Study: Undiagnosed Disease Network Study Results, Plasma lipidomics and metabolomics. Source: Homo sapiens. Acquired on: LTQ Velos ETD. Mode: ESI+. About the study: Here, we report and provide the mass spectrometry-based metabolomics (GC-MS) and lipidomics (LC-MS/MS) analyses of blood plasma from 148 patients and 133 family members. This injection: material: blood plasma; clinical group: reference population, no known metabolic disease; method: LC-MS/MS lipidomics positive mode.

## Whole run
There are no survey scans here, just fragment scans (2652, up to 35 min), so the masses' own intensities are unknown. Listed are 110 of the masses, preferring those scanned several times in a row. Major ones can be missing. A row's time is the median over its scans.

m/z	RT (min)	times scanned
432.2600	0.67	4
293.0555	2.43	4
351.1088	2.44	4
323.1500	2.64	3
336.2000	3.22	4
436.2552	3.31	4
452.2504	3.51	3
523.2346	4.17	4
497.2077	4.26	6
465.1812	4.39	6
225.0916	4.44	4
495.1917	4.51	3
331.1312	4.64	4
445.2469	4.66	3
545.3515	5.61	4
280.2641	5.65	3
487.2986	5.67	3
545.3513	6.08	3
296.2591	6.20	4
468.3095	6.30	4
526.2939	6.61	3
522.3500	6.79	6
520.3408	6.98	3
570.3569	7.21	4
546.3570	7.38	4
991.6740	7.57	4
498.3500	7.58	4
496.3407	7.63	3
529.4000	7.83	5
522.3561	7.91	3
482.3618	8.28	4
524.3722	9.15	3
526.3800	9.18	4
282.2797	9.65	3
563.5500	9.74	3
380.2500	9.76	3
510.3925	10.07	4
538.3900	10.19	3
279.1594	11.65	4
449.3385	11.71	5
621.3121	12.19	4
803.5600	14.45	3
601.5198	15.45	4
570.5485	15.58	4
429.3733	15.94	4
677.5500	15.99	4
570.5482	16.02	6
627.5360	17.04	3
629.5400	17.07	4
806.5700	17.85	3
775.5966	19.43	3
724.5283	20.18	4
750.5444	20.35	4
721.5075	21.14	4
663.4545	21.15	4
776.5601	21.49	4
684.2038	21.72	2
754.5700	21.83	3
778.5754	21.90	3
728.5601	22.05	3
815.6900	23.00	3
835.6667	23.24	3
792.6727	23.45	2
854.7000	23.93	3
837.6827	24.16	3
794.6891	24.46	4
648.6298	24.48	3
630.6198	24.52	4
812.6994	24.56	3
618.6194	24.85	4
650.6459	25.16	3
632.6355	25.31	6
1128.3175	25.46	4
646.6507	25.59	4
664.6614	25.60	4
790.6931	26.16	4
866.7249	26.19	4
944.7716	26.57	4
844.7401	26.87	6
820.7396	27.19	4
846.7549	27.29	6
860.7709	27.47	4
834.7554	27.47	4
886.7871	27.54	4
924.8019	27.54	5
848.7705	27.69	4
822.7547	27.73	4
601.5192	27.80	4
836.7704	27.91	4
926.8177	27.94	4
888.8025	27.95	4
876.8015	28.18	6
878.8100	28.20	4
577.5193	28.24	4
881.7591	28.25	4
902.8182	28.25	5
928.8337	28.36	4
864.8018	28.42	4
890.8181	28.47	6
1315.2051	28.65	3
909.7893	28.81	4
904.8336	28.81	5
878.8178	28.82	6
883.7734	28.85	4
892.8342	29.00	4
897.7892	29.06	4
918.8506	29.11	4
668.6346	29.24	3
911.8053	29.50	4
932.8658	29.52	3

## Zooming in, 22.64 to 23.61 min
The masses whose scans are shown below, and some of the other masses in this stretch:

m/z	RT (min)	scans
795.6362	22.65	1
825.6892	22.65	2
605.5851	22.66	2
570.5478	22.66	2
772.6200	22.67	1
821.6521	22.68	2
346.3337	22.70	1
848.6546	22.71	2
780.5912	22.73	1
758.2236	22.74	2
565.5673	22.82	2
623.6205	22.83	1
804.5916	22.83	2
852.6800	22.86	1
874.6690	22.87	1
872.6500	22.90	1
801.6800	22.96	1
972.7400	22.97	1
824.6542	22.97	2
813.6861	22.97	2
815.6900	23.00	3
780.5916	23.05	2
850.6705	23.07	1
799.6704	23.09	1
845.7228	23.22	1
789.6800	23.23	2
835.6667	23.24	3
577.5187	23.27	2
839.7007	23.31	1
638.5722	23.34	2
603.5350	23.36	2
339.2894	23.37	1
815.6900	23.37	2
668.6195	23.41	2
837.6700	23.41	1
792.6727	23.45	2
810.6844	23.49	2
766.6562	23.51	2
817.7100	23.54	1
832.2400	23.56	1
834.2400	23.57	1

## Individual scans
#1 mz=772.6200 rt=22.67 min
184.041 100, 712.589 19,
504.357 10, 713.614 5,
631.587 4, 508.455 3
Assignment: Best ion formula, uncertain: C44H87NO7P+. A better scan would help confirm this.

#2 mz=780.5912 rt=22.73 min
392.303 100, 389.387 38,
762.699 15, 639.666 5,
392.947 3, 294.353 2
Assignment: Best ion formula, uncertain: C45H83NO7P+.

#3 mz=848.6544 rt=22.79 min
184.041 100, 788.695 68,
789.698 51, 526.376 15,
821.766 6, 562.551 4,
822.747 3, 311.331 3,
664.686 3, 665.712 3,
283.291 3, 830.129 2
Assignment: Best ion formula, uncertain: C50H91NO7P+. A better scan would help confirm this. Much of the strong signal is not assigned to this ion.

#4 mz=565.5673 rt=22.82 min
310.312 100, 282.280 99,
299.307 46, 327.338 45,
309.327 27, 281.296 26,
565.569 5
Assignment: Ion formula C36H73N2O2+; adduct and structure open.
Assigned peaks: 565.569 C36H73N2O2+ precursor; 327.338 C20H43N2O+; 310.312 C20H40NO+; 309.327 C20H41N2+; 299.307 C18H39N2O+; 282.280 C18H36NO+; 281.296 C18H37N2+

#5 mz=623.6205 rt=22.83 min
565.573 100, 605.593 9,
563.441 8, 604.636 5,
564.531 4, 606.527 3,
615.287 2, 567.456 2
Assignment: Reads as inorganic or metal-containing ion. A better scan would help confirm this.

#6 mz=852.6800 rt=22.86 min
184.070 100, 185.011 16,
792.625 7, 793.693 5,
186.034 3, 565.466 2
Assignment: Best ion formula, uncertain: C50H93NO7P+. What was isolated is the M+2 isotope of that ion.

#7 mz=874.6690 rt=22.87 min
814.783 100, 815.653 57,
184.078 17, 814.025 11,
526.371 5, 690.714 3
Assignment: Best ion formula, uncertain: C52H93NO7P+. A better scan would help confirm this. Much of the strong signal is not assigned to this ion.

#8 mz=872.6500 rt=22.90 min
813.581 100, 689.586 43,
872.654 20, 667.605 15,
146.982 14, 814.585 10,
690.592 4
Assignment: Likely formula C50H92NO7P ([M+Na]+, ion C50H92NNaO7P+). Likely class: Glycerophospholipids.
Assigned peaks: 872.654 C50H92NNaO7P+ precursor; 813.581 C47H83NaO7P+ (C3H9N lost); 667.605 C45H79O3+; 146.982 C2H5NaO4P+

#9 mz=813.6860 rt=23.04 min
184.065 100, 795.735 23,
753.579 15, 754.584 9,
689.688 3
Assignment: Probably SM 42:2;O2, C47H93N2O6P, as [M+H]+. A better scan would help confirm this.

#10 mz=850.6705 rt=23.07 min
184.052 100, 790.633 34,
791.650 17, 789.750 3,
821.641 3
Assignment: Probably PC O-42:5, C50H92NO7P, as [M+H]+. A better scan would help confirm this.

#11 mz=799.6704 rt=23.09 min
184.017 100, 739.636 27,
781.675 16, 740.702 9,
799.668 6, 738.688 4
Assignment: Probably SM 41:2;O2, C46H91N2O6P, as [M+H]+. A better scan would help confirm this.
Assigned peaks: 799.668 C46H92N2O6P+ precursor; 739.636 C45H88O5P+ (CH4N2O lost); 184.017 C7H7NO3P+

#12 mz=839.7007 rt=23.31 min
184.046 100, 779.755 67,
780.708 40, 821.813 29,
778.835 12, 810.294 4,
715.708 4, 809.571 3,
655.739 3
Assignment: Ion formula C49H96N2O6P+; adduct and structure open. A better scan would help confirm this. Much of the strong signal is not assigned to this ion.

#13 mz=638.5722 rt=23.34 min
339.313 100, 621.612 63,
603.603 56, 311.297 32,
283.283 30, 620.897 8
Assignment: Best ion formula, uncertain: C39H76NO5+. A better scan would help confirm this. Much of the strong signal is not assigned to this ion.

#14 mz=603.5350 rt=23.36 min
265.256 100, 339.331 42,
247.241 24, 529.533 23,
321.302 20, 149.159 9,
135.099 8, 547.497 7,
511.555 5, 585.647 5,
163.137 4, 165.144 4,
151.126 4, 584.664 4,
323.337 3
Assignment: Ion formula C39H71O4+; adduct and structure open. A better scan would help confirm this.

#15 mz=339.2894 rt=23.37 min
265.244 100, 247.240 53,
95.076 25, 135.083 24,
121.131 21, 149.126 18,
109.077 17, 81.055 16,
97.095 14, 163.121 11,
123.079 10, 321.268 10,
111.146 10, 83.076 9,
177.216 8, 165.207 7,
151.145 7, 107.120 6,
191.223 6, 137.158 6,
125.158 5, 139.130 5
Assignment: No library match. No confident formula. By mass alone: 109.077 C6H9N2+.

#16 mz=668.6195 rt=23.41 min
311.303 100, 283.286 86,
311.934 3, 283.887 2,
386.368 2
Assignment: Ion formula C41H82NO5+; adduct and structure open. A better scan would help confirm this.

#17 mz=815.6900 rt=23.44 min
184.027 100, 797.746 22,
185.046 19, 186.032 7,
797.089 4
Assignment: Best ion formula, uncertain: C47H94N2O6P+. What was isolated is the M+2 isotope of that ion.

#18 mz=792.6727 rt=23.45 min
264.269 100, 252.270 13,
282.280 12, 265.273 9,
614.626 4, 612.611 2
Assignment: Probably HexCer 42:2;O2, C48H91NO8, as [M+H-H2O]+.
Assigned peaks: 614.626 C42H80NO+ (C6H10O6 lost); 282.280 C18H36NO+; 264.269 C18H34N+; 252.270 C17H34N+

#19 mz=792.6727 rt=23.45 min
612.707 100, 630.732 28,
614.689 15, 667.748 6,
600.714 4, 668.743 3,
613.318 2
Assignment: Ion formula C48H90NO7+; adduct and structure open. A better scan would help confirm this. Much of the strong signal is not assigned to this ion.

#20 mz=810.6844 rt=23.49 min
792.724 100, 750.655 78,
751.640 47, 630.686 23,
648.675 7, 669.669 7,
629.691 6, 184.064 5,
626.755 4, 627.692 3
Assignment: Ion formula C48H92NO8+; adduct and structure open. A better scan would help confirm this.

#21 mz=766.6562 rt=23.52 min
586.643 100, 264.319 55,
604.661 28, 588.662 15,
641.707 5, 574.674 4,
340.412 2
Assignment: Probably HexCer 40:1;O2, C46H89NO8, as [M+H-H2O]+. A better scan would help confirm this.

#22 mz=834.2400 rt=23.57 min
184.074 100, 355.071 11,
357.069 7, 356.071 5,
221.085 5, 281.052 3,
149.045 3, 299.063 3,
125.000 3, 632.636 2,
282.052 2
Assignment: Reads as siloxane background ion. A better scan would help confirm this.

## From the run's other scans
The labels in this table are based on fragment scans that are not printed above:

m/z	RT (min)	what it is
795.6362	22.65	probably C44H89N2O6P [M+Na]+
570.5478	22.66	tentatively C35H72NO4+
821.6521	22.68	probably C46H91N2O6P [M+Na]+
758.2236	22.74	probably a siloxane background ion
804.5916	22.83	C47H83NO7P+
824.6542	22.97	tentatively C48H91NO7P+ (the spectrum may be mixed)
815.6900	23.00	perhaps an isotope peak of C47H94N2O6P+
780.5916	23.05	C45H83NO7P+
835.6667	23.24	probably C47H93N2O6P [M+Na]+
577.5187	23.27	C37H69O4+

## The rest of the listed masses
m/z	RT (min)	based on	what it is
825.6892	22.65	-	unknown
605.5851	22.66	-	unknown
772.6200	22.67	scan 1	tentatively C44H87NO7P+
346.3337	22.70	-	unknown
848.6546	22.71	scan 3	tentatively C50H91NO7P+ (the spectrum may be mixed)
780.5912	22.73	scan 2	tentatively C45H83NO7P+
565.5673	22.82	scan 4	C36H73N2O2+
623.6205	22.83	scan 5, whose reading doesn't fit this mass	unknown
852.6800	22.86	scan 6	perhaps an isotope peak of C50H93NO7P+
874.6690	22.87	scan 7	tentatively C52H93NO7P+ (the spectrum may be mixed)
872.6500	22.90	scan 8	probably C50H92NO7P [M+Na]+
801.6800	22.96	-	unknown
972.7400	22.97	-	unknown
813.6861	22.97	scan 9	likely SM 42:2;O2, C47H93N2O6P [M+H]+
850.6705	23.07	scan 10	likely PC O-42:5, C50H92NO7P [M+H]+
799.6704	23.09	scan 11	likely SM 41:2;O2, C46H91N2O6P [M+H]+
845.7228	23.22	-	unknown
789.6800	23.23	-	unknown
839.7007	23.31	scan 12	probably C49H96N2O6P+ (the spectrum may be mixed)
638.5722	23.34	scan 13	tentatively C39H76NO5+ (the spectrum may be mixed)
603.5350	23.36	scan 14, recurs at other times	probably C39H71O4+ (perhaps background, or a peak's tail)
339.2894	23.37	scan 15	unknown
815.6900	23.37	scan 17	perhaps an isotope peak of C47H94N2O6P+
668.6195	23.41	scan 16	probably C41H82NO5+
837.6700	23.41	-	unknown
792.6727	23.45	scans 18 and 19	likely HexCer 42:2;O2, C48H91NO8 [M+H-H2O]+
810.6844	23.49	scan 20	probably C48H92NO8+
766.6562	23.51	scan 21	likely HexCer 40:1;O2, C46H89NO8 [M+H-H2O]+
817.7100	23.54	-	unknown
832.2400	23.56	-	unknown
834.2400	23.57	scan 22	probably a siloxane background ion